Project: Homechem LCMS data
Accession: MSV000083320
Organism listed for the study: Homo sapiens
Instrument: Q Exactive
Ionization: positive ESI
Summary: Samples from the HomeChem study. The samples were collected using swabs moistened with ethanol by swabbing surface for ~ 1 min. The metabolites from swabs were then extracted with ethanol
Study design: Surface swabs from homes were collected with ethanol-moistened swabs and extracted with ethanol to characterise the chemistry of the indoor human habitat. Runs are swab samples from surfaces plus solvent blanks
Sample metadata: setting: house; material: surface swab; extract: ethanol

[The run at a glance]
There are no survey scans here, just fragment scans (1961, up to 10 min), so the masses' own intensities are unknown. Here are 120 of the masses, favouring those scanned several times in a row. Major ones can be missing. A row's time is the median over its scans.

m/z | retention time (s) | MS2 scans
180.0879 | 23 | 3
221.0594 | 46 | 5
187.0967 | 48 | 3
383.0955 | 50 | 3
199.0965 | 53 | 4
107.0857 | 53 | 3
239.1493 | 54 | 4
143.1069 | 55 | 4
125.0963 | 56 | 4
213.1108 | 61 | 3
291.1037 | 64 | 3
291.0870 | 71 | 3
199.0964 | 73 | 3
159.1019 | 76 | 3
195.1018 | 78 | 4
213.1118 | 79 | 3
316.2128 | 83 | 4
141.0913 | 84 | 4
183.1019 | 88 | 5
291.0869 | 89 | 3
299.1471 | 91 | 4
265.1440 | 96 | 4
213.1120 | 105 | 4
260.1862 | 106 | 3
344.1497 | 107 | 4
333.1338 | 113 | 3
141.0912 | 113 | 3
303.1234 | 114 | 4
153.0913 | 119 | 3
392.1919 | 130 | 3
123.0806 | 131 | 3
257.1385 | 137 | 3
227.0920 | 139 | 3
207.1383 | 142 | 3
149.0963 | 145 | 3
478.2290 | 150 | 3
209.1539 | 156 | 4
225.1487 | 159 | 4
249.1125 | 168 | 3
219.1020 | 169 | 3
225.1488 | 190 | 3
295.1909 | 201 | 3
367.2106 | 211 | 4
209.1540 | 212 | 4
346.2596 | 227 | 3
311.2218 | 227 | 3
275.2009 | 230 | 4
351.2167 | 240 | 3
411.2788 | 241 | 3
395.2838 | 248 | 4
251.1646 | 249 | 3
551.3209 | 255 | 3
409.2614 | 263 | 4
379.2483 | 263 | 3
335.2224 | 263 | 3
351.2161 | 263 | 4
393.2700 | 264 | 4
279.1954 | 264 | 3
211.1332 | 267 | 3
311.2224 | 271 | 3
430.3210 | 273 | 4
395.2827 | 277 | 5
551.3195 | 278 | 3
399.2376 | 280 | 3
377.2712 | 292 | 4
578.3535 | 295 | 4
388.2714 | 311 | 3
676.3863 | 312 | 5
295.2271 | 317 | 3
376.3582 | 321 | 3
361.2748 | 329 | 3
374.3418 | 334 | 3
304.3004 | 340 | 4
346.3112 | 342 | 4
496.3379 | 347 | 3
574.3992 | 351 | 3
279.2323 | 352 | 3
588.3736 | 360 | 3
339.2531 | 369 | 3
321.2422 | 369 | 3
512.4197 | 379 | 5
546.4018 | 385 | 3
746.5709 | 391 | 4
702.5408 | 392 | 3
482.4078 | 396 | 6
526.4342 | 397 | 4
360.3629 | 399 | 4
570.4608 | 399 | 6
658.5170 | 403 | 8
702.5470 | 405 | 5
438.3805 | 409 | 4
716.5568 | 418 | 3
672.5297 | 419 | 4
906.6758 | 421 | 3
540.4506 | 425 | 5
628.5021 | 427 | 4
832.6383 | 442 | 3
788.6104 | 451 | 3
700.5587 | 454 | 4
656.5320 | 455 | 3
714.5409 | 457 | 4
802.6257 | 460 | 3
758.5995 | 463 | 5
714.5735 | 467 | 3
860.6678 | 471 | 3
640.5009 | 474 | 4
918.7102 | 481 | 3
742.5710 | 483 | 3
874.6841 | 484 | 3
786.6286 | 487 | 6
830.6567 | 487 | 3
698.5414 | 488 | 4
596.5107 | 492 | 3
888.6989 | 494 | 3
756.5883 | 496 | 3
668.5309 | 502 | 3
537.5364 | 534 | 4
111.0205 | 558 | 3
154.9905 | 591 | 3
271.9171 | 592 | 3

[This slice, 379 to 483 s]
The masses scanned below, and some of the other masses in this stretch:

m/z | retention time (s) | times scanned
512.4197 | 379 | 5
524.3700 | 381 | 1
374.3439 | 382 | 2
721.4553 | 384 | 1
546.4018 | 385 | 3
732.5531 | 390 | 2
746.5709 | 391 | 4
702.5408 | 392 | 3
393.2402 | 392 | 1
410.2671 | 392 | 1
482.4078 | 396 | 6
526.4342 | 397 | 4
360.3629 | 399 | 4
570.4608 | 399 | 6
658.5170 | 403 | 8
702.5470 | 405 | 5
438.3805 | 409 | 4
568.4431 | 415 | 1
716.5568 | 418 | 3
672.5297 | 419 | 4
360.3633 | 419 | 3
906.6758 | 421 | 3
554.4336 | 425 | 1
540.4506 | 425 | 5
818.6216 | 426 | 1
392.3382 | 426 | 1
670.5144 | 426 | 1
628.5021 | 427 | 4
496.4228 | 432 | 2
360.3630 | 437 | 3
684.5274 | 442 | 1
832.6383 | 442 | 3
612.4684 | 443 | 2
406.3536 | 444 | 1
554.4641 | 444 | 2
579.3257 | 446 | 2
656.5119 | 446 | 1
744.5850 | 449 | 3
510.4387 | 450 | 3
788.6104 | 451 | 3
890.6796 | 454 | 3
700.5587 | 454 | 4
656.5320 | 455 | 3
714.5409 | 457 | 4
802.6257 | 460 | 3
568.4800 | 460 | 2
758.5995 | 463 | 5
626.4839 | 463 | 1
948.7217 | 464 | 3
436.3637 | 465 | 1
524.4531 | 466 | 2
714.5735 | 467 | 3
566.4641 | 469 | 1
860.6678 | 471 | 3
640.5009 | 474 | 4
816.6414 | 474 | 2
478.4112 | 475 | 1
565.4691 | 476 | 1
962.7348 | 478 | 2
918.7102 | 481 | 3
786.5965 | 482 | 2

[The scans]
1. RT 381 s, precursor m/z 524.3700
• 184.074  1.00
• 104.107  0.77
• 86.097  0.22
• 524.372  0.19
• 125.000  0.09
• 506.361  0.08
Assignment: LPC 18:0, C26H54NO7P, [M+H]+; lysophosphatidylcholine by its class-specific fragments. The spectrum gives chain length, not branching or attachment site.
Annotated peaks:
86.097: C5H12N+
104.107: C5H14NO+
125.000: C2H6O4P+
184.074: C5H15NO4P+
506.361: C26H53NO6P+ (H2O lost)
524.372: C26H55NO7P+ precursor

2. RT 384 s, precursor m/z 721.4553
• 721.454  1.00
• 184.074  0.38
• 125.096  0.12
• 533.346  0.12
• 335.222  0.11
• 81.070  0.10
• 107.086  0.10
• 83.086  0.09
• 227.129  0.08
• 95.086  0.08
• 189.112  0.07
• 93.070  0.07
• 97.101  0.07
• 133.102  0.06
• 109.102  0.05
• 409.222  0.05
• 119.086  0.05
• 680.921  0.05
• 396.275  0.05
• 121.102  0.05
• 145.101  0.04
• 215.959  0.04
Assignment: Low-mass fragments fit 133.102 C10H13+, 125.096 C8H13O+, 121.102 C9H13+, 119.086 C9H11+, 109.102 C8H13+, 107.086 C8H11+, 97.101 C7H13+, 95.086 C7H11+, 93.070 C7H9+, 83.086 C6H11+, 81.070 C6H9+.

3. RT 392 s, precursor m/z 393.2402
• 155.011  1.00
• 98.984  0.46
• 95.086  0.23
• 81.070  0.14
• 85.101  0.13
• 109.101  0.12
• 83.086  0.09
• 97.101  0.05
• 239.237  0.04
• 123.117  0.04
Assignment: The ion is C19H38O6P+. Likely class: Glycerophospholipids.
Annotated peaks:
81.070: C6H9+
83.086: C6H11+
85.101: C6H13+
95.086: C7H11+
97.101: C7H13+
98.984: H4O4P+
109.101: C8H13+
155.011: C3H8O5P+
239.237: C16H31O+

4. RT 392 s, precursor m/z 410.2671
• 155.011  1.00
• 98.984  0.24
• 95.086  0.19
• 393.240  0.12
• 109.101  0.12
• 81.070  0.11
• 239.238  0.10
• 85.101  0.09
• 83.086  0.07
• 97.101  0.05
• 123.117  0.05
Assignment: Tentatively CPA(16:0/0:0), CCCCCCCCCCCCCCCC(=O)OCC1COP(=O)(O)O1 or a related isomer (C19H37O6P, [M+NH4]+). Likely class: Glycerophospholipids.
Annotated peaks:
81.070: C6H9+
83.086: C6H11+
85.101: C6H13+
95.086: C7H11+
97.101: C7H13+
98.984: H4O4P+
109.101: C8H13+
123.117: C9H15+
155.011: C3H8O5P+
239.238: C16H31O+
393.240: C19H38O6P+ (NH3 lost)

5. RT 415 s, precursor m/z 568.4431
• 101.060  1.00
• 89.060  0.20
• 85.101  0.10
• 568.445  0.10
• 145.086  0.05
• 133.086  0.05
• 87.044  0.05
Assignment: C29H62NO9+ fits the precursor's mass; [M+NH4]+ of C29H58O9. Structure not assigned.
Annotated peaks:
85.101: C6H13+
87.044: C4H7O2+
89.060: C4H9O2+
101.060: C5H9O2+
133.086: C6H13O3+
145.086: C7H13O3+
568.445: C29H62NO9+ precursor

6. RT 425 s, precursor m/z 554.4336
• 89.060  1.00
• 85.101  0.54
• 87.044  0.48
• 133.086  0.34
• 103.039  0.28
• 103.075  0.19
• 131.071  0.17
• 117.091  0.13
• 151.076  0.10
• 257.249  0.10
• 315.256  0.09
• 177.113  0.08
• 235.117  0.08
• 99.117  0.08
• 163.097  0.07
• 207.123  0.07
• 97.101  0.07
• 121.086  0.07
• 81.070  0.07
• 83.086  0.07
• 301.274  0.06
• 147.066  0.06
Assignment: Low-mass fragments fit 163.097 C7H15O4+, 151.076 C9H11O2+, 147.066 C6H11O4+, 133.086 C6H13O3+, 131.071 C6H11O3+, 121.086 C5H13O3+, 117.091 C6H13O2+, 103.075 C5H11O2+, 103.039 C4H7O3+, 99.117 C7H15+, 97.101 C7H13+, 89.060 C4H9O2+, 87.044 C4H7O2+, 85.101 C6H13+, 83.086 C6H11+, 81.070 C6H9+.

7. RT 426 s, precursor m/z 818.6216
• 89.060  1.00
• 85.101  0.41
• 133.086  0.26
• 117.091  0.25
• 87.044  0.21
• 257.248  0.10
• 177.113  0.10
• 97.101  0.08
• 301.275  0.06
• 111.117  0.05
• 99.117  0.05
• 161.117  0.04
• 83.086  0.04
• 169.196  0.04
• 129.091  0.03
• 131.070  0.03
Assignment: C41H88NO14+; most likely C41H84O14 as [M+NH4]+. No structure assigned.
Annotated peaks:
83.086: C6H11+
85.101: C6H13+
87.044: C4H7O2+
89.060: C4H9O2+
97.101: C7H13+
99.117: C7H15+
111.117: C8H15+
117.091: C6H13O2+
133.086: C6H13O3+
161.117: C8H17O3+
177.113: C8H17O4+
257.248: C16H33O2+
301.275: C18H37O3+
Possible structures for C41H84O14 [M+NH4]+ (probability):
0.50 CCCCCCCCCCCCCCCOCCOCCOCCOCCOCCOCCOCCOCCOCCOCCOCCOCCOCCO
0.50 other

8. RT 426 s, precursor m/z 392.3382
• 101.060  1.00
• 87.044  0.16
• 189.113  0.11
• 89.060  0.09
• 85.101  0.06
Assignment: C21H46NO5+; most likely C21H42O5 as [M+NH4]+. No structure assigned.
Annotated peaks:
85.101: C6H13+
87.044: C4H7O2+
101.060: C5H9O2+
189.113: C9H17O4+

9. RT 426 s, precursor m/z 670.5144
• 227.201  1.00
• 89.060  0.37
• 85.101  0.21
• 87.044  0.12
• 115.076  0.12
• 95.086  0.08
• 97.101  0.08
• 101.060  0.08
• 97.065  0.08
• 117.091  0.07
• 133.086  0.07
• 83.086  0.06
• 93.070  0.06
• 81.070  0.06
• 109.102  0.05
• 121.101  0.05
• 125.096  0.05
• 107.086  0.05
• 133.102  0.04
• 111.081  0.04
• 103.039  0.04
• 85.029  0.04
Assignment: C34H72NO11+; most likely C34H68O11 as [M+NH4]+. No structure assigned.
Annotated peaks:
81.070: C6H9+
83.086: C6H11+
85.101: C6H13+
87.044: C4H7O2+
89.060: C4H9O2+
93.070: C7H9+
95.086: C7H11+
97.065: C6H9O+
97.101: C7H13+
101.060: C5H9O2+
103.039: C4H7O3+
107.086: C8H11+
109.102: C8H13+
111.081: C7H11O+
115.076: C6H11O2+
117.091: C6H13O2+
121.101: C9H13+
125.096: C8H13O+
133.086: C6H13O3+
133.102: C10H13+
227.201: C14H27O2+
Possible structures for C34H68O11 [M+NH4]+ (probability):
0.22 C=COCCOCCOCCOCCOCCOCCOCCOCCOCCOCCOCCCCCCCCCCCC
0.03 CCCCCCCCCCCCOCCOCCOCCOCCOCCOCCOCCOCCOCC1COC(C)(C)O1 (in silico)
0.75 other

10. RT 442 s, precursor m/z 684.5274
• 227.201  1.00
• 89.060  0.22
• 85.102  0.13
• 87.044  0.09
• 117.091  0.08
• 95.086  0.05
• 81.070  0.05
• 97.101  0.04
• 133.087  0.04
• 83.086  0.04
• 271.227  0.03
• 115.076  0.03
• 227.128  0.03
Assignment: C35H74NO11+; most likely C35H70O11 as [M+NH4]+. No structure assigned. A better scan would help confirm this.
Annotated peaks:
81.070: C6H9+
85.102: C6H13+
87.044: C4H7O2+
89.060: C4H9O2+
95.086: C7H11+
97.101: C7H13+
117.091: C6H13O2+
227.201: C14H27O2+
Possible structures for C35H70O11 [M+NH4]+ (probability):
0.36 C=CCOCCOCCOCCOCCOCCOCCOCCOCCOCCOCCOCCCCCCCCCCCC
0.04 CCCCCCCCCCCCOCCOCCOCCOCCOCCOCCOCCOCCOCCOC1CCCCO1
0.03 CCCCCCCCCCCCOCCOCCOCCOCCOCCOCCOCCOCCOCCC(=O)OC(C)(C)C
0.57 other

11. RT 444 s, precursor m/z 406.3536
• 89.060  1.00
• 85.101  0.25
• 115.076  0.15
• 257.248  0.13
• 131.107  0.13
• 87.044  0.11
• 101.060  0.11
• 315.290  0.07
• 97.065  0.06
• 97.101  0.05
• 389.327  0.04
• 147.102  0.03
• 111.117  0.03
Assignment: C22H48NO5+; most likely C22H44O5 as [M+NH4]+. No structure assigned.
Annotated peaks:
85.101: C6H13+
87.044: C4H7O2+
97.065: C6H9O+
97.101: C7H13+
101.060: C5H9O2+
115.076: C6H11O2+
131.107: C7H15O2+
257.248: C16H33O2+
315.290: C19H39O3+ (C3H9NO2 lost)
389.327: C22H45O5+ (NH3 lost)

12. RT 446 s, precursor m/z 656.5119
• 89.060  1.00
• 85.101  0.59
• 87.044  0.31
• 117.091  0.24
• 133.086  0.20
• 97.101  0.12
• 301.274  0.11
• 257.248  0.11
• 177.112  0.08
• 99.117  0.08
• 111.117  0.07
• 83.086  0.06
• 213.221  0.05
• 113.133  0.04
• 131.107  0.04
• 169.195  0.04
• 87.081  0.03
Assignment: Low-mass fragments fit 133.086 C6H13O3+, 117.091 C6H13O2+, 111.117 C8H15+, 99.117 C7H15+, 97.101 C7H13+, 89.060 C4H9O2+, 87.044 C4H7O2+, 85.101 C6H13+, 83.086 C6H11+. Formula candidates: C37H70NO8+, score 0.46.

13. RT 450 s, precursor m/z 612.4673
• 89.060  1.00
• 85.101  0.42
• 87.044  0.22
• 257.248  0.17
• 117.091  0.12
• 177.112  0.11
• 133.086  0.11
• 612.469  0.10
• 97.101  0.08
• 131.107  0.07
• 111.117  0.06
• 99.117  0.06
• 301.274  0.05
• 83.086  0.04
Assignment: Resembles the [M+NH4]+ spectrum of Polidocanol (CCCCCCCCCCCCOCCOCCOCCOCCOCCOCCOCCOCCOCCO, m/z 600.4681); the precursor differs by +C. That gives C31H62O10 ([M+NH4]+). The scaffold is a hypothesis.
Annotated peaks:
83.086: C6H11+
85.101: C6H13+
87.044: C4H7O2+
89.060: C4H9O2+
97.101: C7H13+
99.117: C7H15+
111.117: C8H15+
117.091: C6H13O2+
133.086: C6H13O3+
177.112: C8H17O4+
257.248: C16H33O2+
301.274: C18H37O3+
612.469: C31H66NO10+ precursor

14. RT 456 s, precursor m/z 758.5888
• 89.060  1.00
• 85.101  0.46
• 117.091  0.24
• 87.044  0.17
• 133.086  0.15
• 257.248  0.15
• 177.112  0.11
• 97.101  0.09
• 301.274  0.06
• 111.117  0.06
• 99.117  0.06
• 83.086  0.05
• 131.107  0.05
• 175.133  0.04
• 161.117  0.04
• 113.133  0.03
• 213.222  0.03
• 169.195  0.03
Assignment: Low-mass fragments fit 133.086 C6H13O3+, 117.091 C6H13O2+, 111.117 C8H15+, 99.117 C7H15+, 97.101 C7H13+, 89.060 C4H9O2+, 87.044 C4H7O2+, 85.101 C6H13+, 83.086 C6H11+. Formula candidates: C41H80N3O9+, score 0.13.

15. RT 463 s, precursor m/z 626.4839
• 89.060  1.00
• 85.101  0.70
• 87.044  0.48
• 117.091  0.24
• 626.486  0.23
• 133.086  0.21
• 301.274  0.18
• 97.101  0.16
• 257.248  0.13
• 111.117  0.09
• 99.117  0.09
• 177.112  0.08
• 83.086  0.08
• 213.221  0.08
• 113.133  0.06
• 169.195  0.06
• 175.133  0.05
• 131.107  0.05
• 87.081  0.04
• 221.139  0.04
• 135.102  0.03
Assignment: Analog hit: Polidocanol | CCCCCCCCCCCCOCCOCCOCCOCCOCCOCCOCCOCCOCCO | [M+NH4]+ | delta +26.0157 | +C2H2. Formula C32H64O10, [M+NH4]+. The link is tentative.
Annotated peaks:
83.086: C6H11+
85.101: C6H13+
87.044: C4H7O2+
89.060: C4H9O2+
97.101: C7H13+
99.117: C7H15+
111.117: C8H15+
113.133: C8H17+
117.091: C6H13O2+
133.086: C6H13O3+
135.102: C6H15O3+
169.195: C12H25+
177.112: C8H17O4+
213.221: C14H29O+
221.139: C10H21O5+
257.248: C16H33O2+
301.274: C18H37O3+
626.486: C32H68NO10+ precursor

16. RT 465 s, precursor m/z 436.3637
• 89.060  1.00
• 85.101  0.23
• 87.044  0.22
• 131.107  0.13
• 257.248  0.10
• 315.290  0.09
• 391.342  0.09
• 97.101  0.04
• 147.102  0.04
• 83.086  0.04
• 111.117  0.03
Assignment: Tentative composition C23H50NO6+.
Annotated peaks:
85.101: C6H13+
87.044: C4H7O2+
97.101: C7H13+
131.107: C7H15O2+
257.248: C16H33O2+
315.290: C19H39O3+
391.342: C22H47O5+ (CH3NO lost)

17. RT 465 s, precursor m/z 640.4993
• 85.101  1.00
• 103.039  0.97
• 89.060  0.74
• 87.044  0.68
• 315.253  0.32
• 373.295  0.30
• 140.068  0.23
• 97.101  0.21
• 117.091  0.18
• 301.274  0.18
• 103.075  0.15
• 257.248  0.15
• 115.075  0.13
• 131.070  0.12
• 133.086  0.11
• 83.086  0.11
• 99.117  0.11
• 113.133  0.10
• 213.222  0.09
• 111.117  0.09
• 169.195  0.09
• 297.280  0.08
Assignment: C33H70NO10+; most likely C33H66O10 as [M+NH4]+. No structure assigned. A better scan would help confirm this.
Annotated peaks:
83.086: C6H11+
85.101: C6H13+
87.044: C4H7O2+
89.060: C4H9O2+
97.101: C7H13+
99.117: C7H15+
103.039: C4H7O3+
103.075: C5H11O2+
111.117: C8H15+
113.133: C8H17+
115.075: C6H11O2+
117.091: C6H13O2+
131.070: C6H11O3+
133.086: C6H13O3+
169.195: C12H25+
213.222: C14H29O+
257.248: C16H33O2+
297.280: C19H37O2+
301.274: C18H37O3+
315.253: C18H35O4+
Possible structures for C33H66O10 [M+NH4]+ (probability):
0.43 C=CCOCCOCCOCCOCCOCCOCCOCCOCCOCCOCCCCCCCCCCCC
0.03 CCCCCCCCCCCCOCCOCCOCCOCCOCCOCCOCCOCCC(=O)OC(C)(C)C
0.03 CCCCCCCCCCCCOCCOCCOCCOCCOCCOCCOCCOCCOC1CCCCO1
0.51 other

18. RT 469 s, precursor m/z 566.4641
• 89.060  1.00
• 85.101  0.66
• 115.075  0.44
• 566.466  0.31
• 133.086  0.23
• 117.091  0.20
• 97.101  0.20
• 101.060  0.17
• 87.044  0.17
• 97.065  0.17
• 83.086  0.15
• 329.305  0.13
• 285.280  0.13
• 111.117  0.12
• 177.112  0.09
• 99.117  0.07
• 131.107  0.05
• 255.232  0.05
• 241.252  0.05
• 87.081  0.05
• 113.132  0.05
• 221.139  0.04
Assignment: C30H64NO8+; most likely C30H60O8 as [M+NH4]+. No structure assigned.
Annotated peaks:
83.086: C6H11+
85.101: C6H13+
87.044: C4H7O2+
87.081: C5H11O+
97.065: C6H9O+
97.101: C7H13+
99.117: C7H15+
101.060: C5H9O2+
111.117: C8H15+
113.132: C8H17+
115.075: C6H11O2+
117.091: C6H13O2+
131.107: C7H15O2+
241.252: C16H33O+
255.232: C16H31O2+
285.280: C18H37O2+
329.305: C20H41O3+
566.466: C30H64NO8+ precursor

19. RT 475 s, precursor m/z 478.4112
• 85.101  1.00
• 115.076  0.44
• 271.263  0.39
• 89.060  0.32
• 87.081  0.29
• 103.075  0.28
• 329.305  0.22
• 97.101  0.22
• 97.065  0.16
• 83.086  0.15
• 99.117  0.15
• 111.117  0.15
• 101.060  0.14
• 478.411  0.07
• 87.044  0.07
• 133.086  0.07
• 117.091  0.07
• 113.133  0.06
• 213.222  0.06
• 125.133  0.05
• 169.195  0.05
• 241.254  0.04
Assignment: C26H56NO6+; most likely C26H52O6 as [M+NH4]+. No structure assigned. Likely class: Organooxygen compounds.
Annotated peaks:
83.086: C6H11+
85.101: C6H13+
87.044: C4H7O2+
87.081: C5H11O+
97.065: C6H9O+
97.101: C7H13+
99.117: C7H15+
101.060: C5H9O2+
103.075: C5H11O2+
111.117: C8H15+
113.133: C8H17+
115.076: C6H11O2+
117.091: C6H13O2+
125.133: C9H17+
169.195: C12H25+
213.222: C14H29O+
271.263: C17H35O2+
329.305: C20H41O3+
478.411: C26H56NO6+ precursor

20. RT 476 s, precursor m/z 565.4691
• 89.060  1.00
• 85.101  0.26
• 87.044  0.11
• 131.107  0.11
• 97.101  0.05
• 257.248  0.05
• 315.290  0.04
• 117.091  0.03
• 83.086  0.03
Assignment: C31H65O8+; most likely C31H64O8 as [M+H]+. No structure assigned. Likely class: Organooxygen compounds.
Annotated peaks:
85.101: C6H13+
87.044: C4H7O2+
97.101: C7H13+
131.107: C7H15O2+
257.248: C16H33O2+
Possible structures for C31H64O8 [M+H]+ (probability):
0.44 CCCCCCCCCCCCOCC(C)OCC(C)OCC(C)OCC(C)OCC(C)OCCOCCO
0.56 other

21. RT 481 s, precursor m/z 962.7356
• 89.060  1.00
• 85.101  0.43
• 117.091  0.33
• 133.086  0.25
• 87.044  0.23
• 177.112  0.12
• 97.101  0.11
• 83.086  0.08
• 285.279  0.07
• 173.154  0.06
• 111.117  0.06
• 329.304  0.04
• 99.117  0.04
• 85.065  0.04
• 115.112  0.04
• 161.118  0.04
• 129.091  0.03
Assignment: C49H104NO16+; most likely C49H100O16 as [M+NH4]+. No structure assigned.
Annotated peaks:
83.086: C6H11+
85.101: C6H13+
87.044: C4H7O2+
89.060: C4H9O2+
97.101: C7H13+
99.117: C7H15+
111.117: C8H15+
117.091: C6H13O2+
133.086: C6H13O3+
173.154: C10H21O2+
177.112: C8H17O4+
285.279: C18H37O2+

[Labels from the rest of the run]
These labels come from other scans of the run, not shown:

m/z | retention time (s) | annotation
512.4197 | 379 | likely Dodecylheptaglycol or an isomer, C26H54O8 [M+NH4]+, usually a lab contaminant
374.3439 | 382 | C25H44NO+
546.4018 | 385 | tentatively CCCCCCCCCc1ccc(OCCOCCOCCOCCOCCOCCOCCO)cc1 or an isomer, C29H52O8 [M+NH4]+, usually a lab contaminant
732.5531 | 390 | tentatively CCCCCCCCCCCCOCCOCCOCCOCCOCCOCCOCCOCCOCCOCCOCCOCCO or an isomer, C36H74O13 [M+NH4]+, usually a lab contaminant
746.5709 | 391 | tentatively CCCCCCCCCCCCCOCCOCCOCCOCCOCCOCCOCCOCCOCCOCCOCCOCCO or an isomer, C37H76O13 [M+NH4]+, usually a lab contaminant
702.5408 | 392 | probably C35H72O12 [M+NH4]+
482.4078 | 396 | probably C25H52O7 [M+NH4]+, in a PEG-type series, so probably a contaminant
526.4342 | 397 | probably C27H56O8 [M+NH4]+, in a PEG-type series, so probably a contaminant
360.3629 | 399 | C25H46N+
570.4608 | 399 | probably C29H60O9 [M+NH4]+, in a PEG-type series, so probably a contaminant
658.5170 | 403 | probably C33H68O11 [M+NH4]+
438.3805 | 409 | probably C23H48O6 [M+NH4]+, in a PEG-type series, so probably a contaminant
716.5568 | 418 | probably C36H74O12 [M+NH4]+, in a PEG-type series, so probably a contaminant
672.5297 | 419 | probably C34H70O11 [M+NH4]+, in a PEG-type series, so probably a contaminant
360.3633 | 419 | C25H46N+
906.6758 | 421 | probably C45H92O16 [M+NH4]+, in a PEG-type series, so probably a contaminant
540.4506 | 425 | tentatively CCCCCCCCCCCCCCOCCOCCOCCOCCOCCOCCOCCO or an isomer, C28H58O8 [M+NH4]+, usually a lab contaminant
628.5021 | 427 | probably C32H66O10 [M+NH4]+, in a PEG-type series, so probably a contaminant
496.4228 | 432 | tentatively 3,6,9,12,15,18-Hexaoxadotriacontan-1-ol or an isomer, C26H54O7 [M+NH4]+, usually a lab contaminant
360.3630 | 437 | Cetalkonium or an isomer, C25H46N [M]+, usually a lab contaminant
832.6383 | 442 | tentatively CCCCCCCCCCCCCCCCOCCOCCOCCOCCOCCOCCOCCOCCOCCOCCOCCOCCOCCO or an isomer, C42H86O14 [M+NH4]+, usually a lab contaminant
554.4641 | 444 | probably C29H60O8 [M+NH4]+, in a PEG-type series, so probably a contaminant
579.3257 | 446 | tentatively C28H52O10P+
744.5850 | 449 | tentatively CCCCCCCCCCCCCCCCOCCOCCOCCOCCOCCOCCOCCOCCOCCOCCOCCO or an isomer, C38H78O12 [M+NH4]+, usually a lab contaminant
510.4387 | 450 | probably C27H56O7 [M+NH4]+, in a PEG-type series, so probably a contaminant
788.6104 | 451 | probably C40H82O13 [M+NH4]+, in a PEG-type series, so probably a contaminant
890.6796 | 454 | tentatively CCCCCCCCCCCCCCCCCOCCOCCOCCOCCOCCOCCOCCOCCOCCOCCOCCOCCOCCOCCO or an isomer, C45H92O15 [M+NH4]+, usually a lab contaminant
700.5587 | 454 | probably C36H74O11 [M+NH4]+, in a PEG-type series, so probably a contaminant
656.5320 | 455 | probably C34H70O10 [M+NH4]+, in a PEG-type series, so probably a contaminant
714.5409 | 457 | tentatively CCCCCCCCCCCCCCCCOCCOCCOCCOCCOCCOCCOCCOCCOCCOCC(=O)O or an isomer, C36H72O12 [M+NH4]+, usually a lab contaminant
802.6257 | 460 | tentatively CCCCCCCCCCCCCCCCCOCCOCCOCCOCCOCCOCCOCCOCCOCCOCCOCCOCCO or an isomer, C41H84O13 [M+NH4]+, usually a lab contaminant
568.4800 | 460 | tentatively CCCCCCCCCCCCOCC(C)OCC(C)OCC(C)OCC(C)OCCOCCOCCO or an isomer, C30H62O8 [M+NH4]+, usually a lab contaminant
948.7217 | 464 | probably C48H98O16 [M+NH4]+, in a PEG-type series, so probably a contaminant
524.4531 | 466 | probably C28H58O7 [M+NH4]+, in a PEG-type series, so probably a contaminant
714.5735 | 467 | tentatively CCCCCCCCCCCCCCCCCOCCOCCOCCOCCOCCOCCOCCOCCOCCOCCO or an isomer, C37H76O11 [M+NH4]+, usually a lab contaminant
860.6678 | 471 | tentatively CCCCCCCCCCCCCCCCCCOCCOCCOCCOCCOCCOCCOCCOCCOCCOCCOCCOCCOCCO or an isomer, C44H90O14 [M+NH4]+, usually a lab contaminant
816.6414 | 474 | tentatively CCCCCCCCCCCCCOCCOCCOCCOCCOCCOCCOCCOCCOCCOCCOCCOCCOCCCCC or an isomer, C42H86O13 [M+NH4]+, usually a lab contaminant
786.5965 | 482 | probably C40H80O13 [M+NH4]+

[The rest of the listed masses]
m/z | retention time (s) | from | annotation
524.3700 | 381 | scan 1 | LPC 18:0, C26H54NO7P [M+H]+
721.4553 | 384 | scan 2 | unassigned
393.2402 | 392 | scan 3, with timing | probably [M+H]+ of the molecule that gives 410.2671 (tentatively CPA(16:0/0:0) or an isomer)
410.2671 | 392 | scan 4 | tentatively CPA(16:0/0:0) or an isomer, C19H37O6P [M+NH4]+
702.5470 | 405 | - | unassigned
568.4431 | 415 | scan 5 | probably C29H58O9 [M+NH4]+
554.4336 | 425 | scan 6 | unassigned
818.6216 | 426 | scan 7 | probably C41H84O14 [M+NH4]+, in a PEG-type series, so probably a contaminant
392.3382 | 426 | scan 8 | probably C21H42O5 [M+NH4]+
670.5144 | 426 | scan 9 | probably C34H68O11 [M+NH4]+
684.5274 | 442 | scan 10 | probably C35H70O11 [M+NH4]+
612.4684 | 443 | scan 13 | probably C31H62O10 [M+NH4]+, in a PEG-type series, so probably a contaminant
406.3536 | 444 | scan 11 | probably C22H44O5 [M+NH4]+
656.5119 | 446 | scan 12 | unassigned
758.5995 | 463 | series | probably an ethoxylated polymer, in a series 44.026 Da apart in neutral mass
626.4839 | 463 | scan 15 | probably C32H64O10 [M+NH4]+, in a PEG-type series, so probably a contaminant
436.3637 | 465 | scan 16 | tentatively C23H50NO6+, in a PEG-type series, so probably a contaminant
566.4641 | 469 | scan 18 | probably C30H60O8 [M+NH4]+
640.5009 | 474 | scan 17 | probably C33H66O10 [M+NH4]+, in a PEG-type series, so probably a contaminant
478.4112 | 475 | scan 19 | probably C26H52O6 [M+NH4]+
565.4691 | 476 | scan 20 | probably C31H64O8 [M+H]+, in a PEG-type series, so probably a contaminant
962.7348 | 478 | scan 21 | probably C49H100O16 [M+NH4]+, in a PEG-type series, so probably a contaminant
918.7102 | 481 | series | probably an ethoxylated polymer, in a series 44.026 Da apart in neutral mass

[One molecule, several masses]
- At 392 s, 2 masses probably come from one molecule, tentatively CPA(16:0/0:0) or an isomer (C19H37O6P): 410.2671 [M+NH4]+ and 393.2402 [M+H]+.